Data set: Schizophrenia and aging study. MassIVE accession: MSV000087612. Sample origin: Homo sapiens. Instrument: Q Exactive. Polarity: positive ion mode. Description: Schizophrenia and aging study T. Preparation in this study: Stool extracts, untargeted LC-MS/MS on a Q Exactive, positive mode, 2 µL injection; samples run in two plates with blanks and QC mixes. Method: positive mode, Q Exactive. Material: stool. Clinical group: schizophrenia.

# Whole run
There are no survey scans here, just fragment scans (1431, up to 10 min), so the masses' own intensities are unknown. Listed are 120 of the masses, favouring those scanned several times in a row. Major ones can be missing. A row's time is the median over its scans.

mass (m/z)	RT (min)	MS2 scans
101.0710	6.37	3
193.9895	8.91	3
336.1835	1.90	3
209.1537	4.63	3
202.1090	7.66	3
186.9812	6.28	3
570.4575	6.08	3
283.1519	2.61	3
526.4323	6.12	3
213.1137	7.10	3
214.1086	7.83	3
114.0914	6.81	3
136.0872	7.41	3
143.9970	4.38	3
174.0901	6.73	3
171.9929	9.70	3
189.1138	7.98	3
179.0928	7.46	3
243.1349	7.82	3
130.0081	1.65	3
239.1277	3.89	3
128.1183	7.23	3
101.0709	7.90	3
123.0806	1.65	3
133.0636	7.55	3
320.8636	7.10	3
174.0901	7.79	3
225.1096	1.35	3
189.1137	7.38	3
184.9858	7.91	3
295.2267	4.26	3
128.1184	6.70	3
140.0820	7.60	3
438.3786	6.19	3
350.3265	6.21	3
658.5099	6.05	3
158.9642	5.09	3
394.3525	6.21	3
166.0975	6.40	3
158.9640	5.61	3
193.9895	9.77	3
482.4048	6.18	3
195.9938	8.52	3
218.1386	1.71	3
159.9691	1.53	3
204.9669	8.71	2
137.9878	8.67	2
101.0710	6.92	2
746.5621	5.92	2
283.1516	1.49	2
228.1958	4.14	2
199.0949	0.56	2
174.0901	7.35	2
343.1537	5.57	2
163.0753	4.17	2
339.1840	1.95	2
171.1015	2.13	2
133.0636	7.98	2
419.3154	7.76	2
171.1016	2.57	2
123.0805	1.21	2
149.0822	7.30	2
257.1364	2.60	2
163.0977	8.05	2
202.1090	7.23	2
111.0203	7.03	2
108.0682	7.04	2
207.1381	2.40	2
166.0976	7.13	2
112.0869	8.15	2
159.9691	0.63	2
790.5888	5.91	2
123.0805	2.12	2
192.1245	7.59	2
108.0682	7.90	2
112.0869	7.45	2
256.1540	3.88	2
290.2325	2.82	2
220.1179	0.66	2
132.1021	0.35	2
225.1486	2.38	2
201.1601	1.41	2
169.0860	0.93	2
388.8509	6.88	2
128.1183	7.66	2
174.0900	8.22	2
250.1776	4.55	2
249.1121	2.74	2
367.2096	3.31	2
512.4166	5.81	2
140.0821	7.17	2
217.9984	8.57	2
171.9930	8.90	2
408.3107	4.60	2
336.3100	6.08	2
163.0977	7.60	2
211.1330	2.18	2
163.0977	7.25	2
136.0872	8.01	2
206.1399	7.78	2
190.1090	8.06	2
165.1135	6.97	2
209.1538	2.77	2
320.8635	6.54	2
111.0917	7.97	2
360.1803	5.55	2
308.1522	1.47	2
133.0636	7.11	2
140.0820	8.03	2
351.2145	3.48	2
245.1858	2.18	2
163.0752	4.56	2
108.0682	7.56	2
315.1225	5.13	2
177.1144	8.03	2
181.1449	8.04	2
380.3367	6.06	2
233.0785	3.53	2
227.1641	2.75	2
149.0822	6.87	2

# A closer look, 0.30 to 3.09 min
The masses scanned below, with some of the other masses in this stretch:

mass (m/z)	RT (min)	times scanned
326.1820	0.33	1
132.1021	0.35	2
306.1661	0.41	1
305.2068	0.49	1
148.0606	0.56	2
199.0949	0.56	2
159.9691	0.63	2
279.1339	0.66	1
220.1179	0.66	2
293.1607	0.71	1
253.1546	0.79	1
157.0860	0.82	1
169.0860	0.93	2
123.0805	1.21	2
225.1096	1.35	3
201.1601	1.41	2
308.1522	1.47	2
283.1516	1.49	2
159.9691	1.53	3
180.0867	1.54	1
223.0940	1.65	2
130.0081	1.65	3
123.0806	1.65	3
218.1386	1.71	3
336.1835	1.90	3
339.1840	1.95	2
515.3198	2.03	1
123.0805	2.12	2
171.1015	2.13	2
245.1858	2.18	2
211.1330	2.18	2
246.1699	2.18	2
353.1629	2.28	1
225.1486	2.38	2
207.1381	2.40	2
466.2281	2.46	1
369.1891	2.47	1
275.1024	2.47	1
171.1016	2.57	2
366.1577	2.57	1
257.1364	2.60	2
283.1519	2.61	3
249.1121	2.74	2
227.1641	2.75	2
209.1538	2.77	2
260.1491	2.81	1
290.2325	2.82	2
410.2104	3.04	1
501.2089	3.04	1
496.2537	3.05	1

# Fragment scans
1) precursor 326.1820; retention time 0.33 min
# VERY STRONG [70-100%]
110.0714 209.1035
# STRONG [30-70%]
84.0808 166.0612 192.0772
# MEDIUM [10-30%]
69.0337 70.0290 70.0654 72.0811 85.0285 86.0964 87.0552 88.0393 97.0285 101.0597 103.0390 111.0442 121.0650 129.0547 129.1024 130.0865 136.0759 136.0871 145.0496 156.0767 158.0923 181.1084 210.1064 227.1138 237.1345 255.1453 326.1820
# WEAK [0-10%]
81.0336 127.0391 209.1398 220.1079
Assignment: Tentatively CC(N)C(=O)NC(Cc1cnc[nH]1)C(=O)NC(C(=O)O)C(C)C or a related isomer (C14H23N5O4, [M+H]+).
Fragment ions: 69.0337 = C4H5O+ | 70.0290 = C3H4NO+ | 70.0654 = C4H8N+ | 72.0811 = C4H10N+ | 81.0336 = C5H5O+ | 84.0808 = C5H10N+ | 85.0285 = C4H5O2+ | 86.0964 = C5H12N+ | 87.0552 = C3H7N2O+ | 88.0393 = C3H6NO2+ | 97.0285 = C5H5O2+ | 101.0597 = C5H9O2+ | 103.0390 = C4H7O3+ | 110.0714 = C5H8N3+ | 111.0442 = C6H7O2+ | 121.0650 = C8H9O+ | 127.0391 = C6H7O3+ | 129.0547 = C6H9O3+ | 129.1024 = C6H13N2O+ | 130.0865 = C6H12NO2+ | 136.0759 = C8H10NO+ | 136.0871 = C7H10N3+ | 145.0496 = C6H9O4+ | 156.0767 = C6H10N3O2+ | 158.0923 = C6H12N3O2+ | 166.0612 = C7H8N3O2+ | 181.1084 = C8H13N4O+ | 192.0772 = C9H10N3O2+ | 209.1035 = C9H13N4O2+ | 209.1398 = C10H17N4O+ | 220.1079 = C11H14N3O2+ | 227.1138 = C9H15N4O3+ (C5H9NO lost) | 237.1345 = C11H17N4O2+ (C3H7NO2 lost) | 255.1453 = C11H19N4O3+ (C3H5NO lost) | 326.1820 = precursor

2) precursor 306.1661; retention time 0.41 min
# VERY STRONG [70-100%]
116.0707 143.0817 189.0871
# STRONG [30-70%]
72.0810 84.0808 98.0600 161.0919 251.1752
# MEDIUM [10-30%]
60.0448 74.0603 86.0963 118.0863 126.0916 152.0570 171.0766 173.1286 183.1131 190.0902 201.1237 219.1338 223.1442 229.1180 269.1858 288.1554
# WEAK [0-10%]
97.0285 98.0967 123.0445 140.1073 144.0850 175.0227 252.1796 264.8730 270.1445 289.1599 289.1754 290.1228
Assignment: Tentatively Ser-Thr-Val, CC(C)C(NC(=O)C(NC(=O)C(N)CO)C(C)O)C(=O)O or a related isomer (C12H23N3O6, [M+H]+).
Possible structures for C12H23N3O6 [M+H]+ (probability): Ser-Thr-Val, CC(C)C(NC(=O)C(NC(=O)C(N)CO)C(C)O)C(=O)O (36%) | something else (64%)
Fragment ions: 60.0448 = C2H6NO+ | 72.0810 = C4H10N+ | 74.0603 = C3H8NO+ | 84.0808 = C5H10N+ | 86.0963 = C5H12N+ | 97.0285 = C5H5O2+ | 98.0600 = C5H8NO+ | 98.0967 = C6H12N+ | 116.0707 = C5H10NO2+ | 118.0863 = C5H12NO2+ | 123.0445 = C7H7O2+ | 126.0916 = C7H12NO+ | 140.1073 = C8H14NO+ | 143.0817 = C6H11N2O2+ | 161.0919 = C6H13N2O3+ | 171.0766 = C7H11N2O3+ | 173.1286 = C8H17N2O2+ | 183.1131 = C9H15N2O2+ | 189.0871 = C7H13N2O4+ | 201.1237 = C9H17N2O3+ | 219.1338 = C9H19N2O4+ (C3H5NO2 lost) | 229.1180 = C10H17N2O4+ (C2H7NO2 lost) | 270.1445 = C12H20N3O4+ (2 H2O lost) | 288.1554 = C12H22N3O5+ (H2O lost)

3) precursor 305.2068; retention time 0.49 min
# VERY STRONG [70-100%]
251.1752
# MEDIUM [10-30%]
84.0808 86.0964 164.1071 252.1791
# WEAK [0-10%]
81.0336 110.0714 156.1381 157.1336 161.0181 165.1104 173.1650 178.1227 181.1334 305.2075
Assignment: Candidate ion formulas, none certain: C14H29N2O5+ 0.21. Losses from the precursor: 3 H2O to 251.1752. Low-mass fragments fit 156.1381 C9H18NO+, 86.0964 C5H12N+, 84.0808 C5H10N+.

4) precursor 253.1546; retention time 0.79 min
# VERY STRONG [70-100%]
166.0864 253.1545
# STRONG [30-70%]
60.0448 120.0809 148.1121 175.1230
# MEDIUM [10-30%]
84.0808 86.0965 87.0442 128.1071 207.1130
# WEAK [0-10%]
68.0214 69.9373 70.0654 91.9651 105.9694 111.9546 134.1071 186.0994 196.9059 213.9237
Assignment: Tentative composition C13H21N2O3+.
Possible structures for C13H17NO3 [M+NH4]+ (probability): 2-(2-methylpropanoylamino)-3-phenylpropanoic acid, CC(C)C(=O)NC(Cc1ccccc1)C(=O)O (16%) | Phe-C4:0, CCCC(=O)NC(Cc1ccccc1)C(=O)O (9%) | something else (75%)
Fragment ions: 60.0448 = C2H6NO+ | 70.0654 = C4H8N+ | 84.0808 = C5H10N+ | 86.0965 = C5H12N+ | 87.0442 = C4H7O2+ | 120.0809 = C8H10N+ | 128.1071 = C7H14NO+ | 148.1121 = C10H14N+ | 166.0864 = C9H12NO2+ (C4H9NO lost) | 175.1230 = C11H15N2+ (C2H6O3 lost) | 207.1130 = C11H15N2O2+ (C2H6O lost) | 253.1545 = precursor

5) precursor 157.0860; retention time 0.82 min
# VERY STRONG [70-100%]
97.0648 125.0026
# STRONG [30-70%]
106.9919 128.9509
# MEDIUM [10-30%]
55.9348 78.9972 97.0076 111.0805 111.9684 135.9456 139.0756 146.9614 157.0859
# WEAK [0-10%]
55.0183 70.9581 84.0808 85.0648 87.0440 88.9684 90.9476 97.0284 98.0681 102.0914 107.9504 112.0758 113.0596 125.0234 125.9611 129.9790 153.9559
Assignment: C8H13O3+; most likely C8H12O3 as [M+H]+. No structure assigned. Some main peaks are unassigned, so the spectrum may be mixed.

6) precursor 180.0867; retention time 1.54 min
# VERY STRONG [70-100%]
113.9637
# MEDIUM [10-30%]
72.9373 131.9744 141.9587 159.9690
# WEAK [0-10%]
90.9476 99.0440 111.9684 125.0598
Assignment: Reads as inorganic or metal-containing ion.

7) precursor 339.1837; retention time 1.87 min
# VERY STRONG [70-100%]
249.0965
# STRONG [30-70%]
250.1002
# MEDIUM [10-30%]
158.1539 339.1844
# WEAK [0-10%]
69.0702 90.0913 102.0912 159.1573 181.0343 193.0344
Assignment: Low-mass fragments fit 158.1539 C9H20NO+, 102.0912 C5H12NO+.

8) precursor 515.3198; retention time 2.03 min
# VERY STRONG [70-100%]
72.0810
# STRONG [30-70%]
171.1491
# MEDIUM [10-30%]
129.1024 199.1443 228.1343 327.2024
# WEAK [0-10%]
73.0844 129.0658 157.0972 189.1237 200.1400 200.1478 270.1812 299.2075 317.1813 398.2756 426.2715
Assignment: C23H43N6O7+; most likely C23H42N6O7 as [M+H]+. No structure assigned. Likely class: Carboxylic acids and derivatives.
Possible structures for C23H42N6O7 [M+H]+ (probability): CC(NC(=O)C(NC(=O)C(C)NC(=O)CNC(=O)C(NC(=O)C(N)C(C)C)C(C)C)C(C)C)C(=O)O (in silico) (13%) | something else (87%)
Fragment ions: 72.0810 = C4H10N+ | 129.1024 = C6H13N2O+ | 157.0972 = C7H13N2O2+ | 171.1491 = C9H19N2O+ | 189.1237 = C8H17N2O3+ | 199.1443 = C10H19N2O2+ | 228.1343 = C10H18N3O3+ | 270.1812 = C13H24N3O3+ | 299.2075 = C14H27N4O3+ | 317.1813 = C13H25N4O5+ | 327.2024 = C15H27N4O4+ | 398.2756 = C19H36N5O4+

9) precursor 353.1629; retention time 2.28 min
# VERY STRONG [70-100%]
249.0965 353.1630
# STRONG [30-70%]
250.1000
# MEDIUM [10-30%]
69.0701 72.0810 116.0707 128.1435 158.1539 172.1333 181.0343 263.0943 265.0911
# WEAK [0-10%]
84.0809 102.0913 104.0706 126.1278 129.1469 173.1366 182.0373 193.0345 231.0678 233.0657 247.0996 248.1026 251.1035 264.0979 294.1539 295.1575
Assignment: Low-mass fragments fit 172.1333 C9H18NO2+, 158.1539 C9H20NO+, 128.1435 C8H18N+, 126.1278 C8H16N+, 116.0707 C5H10NO2+, 104.0706 C4H10NO2+, 102.0913 C5H12NO+, 72.0810 C4H10N+, 69.0701 C5H9+.

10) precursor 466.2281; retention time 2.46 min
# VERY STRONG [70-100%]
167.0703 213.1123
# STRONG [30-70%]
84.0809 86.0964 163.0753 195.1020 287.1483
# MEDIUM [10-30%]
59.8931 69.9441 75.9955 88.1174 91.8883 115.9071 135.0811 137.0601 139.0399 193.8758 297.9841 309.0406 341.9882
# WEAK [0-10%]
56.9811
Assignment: Tentative composition C20H36NO11+.
Fragment ions: 135.0811 = C9H11O+ | 137.0601 = C8H9O2+ | 139.0399 = C7H7O3+ | 163.0753 = C10H11O2+ | 167.0703 = C9H11O3+ | 195.1020 = C11H15O3+ | 213.1123 = C11H17O4+ | 287.1483 = C14H23O6+

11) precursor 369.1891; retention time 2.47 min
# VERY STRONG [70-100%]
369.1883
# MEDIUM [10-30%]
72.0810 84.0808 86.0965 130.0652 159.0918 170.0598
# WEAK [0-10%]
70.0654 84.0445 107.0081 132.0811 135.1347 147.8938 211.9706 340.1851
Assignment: Low-mass fragments fit 159.0918 C10H11N2+, 132.0811 C9H10N+, 130.0652 C9H8N+, 86.0965 C5H12N+, 84.0808 C5H10N+, 84.0445 C4H6NO+, 72.0810 C4H10N+, 70.0654 C4H8N+.

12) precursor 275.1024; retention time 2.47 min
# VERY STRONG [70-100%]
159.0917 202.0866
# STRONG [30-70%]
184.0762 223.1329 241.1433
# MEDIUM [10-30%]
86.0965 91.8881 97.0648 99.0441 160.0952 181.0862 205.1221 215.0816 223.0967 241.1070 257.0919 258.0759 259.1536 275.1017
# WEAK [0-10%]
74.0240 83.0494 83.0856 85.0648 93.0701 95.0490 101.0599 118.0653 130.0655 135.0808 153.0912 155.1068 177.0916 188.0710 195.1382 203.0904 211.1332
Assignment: Losses from the precursor: NH3 to 258.0759, H2O to 257.0919, C2H4O2 to 215.0816. Low-mass fragments fit 159.0917 C10H11N2+, 155.1068 C9H15O2+, 153.0912 C9H13O2+, 135.0808 C9H11O+, 130.0655 C9H8N+, 118.0653 C8H8N+, 101.0599 C5H9O2+, 99.0441 C5H7O2+, 97.0648 C6H9O+, 95.0490 C6H7O+, 93.0701 C7H9+, 85.0648 C5H9O+, 83.0856 C6H11+, 83.0494 C5H7O+, 74.0240 C2H4NO2+.

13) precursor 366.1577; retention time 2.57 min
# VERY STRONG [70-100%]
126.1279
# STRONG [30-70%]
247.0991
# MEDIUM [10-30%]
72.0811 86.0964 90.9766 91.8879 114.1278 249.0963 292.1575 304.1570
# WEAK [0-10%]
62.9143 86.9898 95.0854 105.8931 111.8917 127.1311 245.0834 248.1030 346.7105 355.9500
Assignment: Candidate ion formulas, none certain: C18H25ClN3O3+ 0.08. Losses from the precursor: C2H2O3 to 292.1575. Low-mass fragments fit 126.1279 C8H16N+, 114.1278 C7H16N+, 95.0854 C7H11+, 86.0964 C5H12N+, 72.0811 C4H10N+.

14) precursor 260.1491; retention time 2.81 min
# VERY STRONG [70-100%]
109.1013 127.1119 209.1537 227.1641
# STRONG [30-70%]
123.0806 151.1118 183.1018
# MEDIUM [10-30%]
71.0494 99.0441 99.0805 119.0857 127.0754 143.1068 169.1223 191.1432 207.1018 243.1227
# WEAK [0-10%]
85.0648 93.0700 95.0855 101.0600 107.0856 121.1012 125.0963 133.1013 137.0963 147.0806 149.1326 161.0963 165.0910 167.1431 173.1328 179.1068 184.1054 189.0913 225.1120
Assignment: C12H22NO5+; most likely C12H18O5 as [M+NH4]+. No structure assigned.
Fragment ions: 71.0494 = C4H7O+ | 85.0648 = C5H9O+ | 93.0700 = C7H9+ | 95.0855 = C7H11+ | 99.0441 = C5H7O2+ | 99.0805 = C6H11O+ | 101.0600 = C5H9O2+ | 107.0856 = C8H11+ | 109.1013 = C8H13+ | 119.0857 = C9H11+ | 121.1012 = C9H13+ | 123.0806 = C8H11O+ | 125.0963 = C8H13O+ | 127.0754 = C7H11O2+ | 127.1119 = C8H15O+ | 133.1013 = C10H13+ | 137.0963 = C9H13O+ | 143.1068 = C8H15O2+ | 147.0806 = C10H11O+ | 149.1326 = C11H17+ | 151.1118 = C10H15O+ | 161.0963 = C11H13O+ | 165.0910 = C10H13O2+ | 167.1431 = C11H19O+ (CH3NO4 lost) | 169.1223 = C10H17O2+ (C2H5NO3 lost) | 179.1068 = C11H15O2+ | 183.1018 = C10H15O3+ (C2H7NO2 lost) | 189.0913 = C12H13O2+ | 207.1018 = C12H15O3+ (2 H2O + NH3 lost) | 225.1120 = C12H17O4+ (H2O + NH3 lost) | 243.1227 = C12H19O5+ (NH3 lost)

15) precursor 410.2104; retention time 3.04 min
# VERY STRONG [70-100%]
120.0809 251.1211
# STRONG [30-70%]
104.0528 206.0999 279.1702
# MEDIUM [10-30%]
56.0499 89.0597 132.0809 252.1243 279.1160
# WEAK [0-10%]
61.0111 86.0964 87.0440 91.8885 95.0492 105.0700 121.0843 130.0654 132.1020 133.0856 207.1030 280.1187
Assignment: C20H32N3O4S+; most likely C20H31N3O4S as [M+H]+. No structure assigned.
Fragment ions: 56.0499 = C3H6N+ | 61.0111 = C2H5S+ | 86.0964 = C5H12N+ | 87.0440 = C4H7O2+ | 104.0528 = C4H10NS+ | 120.0809 = C8H10N+ | 130.0654 = C9H8N+ | 132.0809 = C9H10N+ | 132.1020 = C6H14NO2+ | 206.0999 = C12H16NS+ | 251.1211 = C13H19N2OS+ | 279.1160 = C14H19N2O2S+ | 279.1702 = C15H23N2O3+

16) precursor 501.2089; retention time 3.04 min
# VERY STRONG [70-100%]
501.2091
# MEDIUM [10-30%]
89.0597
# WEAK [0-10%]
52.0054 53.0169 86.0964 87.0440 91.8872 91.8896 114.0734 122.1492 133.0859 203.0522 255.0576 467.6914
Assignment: Low-mass fragments fit 133.0859 C6H13O3+, 89.0597 C4H9O2+, 87.0440 C4H7O2+, 86.0964 C5H12N+.

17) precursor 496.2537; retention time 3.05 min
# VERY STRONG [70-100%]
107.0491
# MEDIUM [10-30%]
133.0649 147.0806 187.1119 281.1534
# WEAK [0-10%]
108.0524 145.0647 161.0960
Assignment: Tentatively OCC1OC(OC(CCc2ccc(O)cc2)CC(O)CCc2ccc(O)cc2)C(O)C(O)C1O or a related isomer (C25H34O9, [M+NH4]+).
Fragment ions: 107.0491 = C7H7O+ | 133.0649 = C9H9O+ | 147.0806 = C10H11O+ | 161.0960 = C11H13O+ | 187.1119 = C13H15O+

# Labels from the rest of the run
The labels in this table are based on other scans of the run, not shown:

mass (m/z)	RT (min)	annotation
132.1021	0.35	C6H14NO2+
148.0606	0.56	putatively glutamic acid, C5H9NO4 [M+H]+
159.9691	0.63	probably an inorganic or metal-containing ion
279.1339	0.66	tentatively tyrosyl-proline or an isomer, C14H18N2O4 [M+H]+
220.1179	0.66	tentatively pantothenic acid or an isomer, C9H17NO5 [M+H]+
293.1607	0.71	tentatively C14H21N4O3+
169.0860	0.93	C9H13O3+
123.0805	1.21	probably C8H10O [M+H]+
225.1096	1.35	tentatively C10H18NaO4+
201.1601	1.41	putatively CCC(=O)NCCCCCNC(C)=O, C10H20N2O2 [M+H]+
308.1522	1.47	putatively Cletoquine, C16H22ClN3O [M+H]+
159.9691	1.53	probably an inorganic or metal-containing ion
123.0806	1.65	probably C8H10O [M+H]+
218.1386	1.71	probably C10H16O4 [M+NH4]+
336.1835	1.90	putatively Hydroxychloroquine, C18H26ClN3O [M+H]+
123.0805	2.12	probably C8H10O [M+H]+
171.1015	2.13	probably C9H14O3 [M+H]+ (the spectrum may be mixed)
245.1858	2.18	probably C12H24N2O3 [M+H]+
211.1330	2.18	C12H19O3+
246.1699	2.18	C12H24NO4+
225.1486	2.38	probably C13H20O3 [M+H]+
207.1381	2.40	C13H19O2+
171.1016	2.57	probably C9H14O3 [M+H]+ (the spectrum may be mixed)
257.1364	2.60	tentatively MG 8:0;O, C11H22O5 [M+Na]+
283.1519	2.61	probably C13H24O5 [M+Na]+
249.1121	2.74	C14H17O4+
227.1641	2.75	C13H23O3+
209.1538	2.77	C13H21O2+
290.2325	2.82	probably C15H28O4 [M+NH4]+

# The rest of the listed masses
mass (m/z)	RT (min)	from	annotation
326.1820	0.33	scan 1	tentatively CC(N)C(=O)NC(Cc1cnc[nH]1)C(=O)NC(C(=O)O)C(C)C or an isomer, C14H23N5O4 [M+H]+
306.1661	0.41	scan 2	tentatively Ser-Thr-Val or an isomer, C12H23N3O6 [M+H]+
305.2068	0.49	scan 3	unlabelled
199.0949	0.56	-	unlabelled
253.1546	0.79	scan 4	tentatively C13H21N2O3+
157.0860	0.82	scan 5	probably C8H12O3 [M+H]+ (the spectrum may be mixed)
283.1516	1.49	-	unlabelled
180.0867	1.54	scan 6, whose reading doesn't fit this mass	unlabelled
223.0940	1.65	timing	probably [M+Na]+ of the molecule that gives 218.1386 (C10H16O4)
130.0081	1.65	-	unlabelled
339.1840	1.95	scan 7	unlabelled
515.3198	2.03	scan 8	probably C23H42N6O7 [M+H]+
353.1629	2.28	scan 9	unlabelled
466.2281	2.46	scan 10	tentatively C20H36NO11+
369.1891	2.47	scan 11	unlabelled
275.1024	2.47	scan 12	unlabelled
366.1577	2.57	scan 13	unlabelled
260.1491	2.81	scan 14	probably C12H18O5 [M+NH4]+
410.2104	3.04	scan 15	probably C20H31N3O4S [M+H]+
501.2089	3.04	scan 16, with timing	probably [M+Na]+ of the molecule that gives 496.2537 (C25H34O9)
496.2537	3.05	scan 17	tentatively OCC1OC(OC(CCc2ccc(O)cc2)CC(O)CCc2ccc(O)cc2)C(O)C(O)C1O or an isomer, C25H34O9 [M+NH4]+

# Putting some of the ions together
- At 1.71 min, 2 masses probably come from one molecule, C10H16O4: 218.1386 [M+NH4]+ and 223.0940 [M+Na]+.
- At 3.05 min, 2 masses probably come from one molecule, tentatively OCC1OC(OC(CCc2ccc(O)cc2)CC(O)CCc2ccc(O)cc2)C(O)C(O)C1O or an isomer (C25H34O9): 496.2537 [M+NH4]+ and 501.2089 [M+Na]+.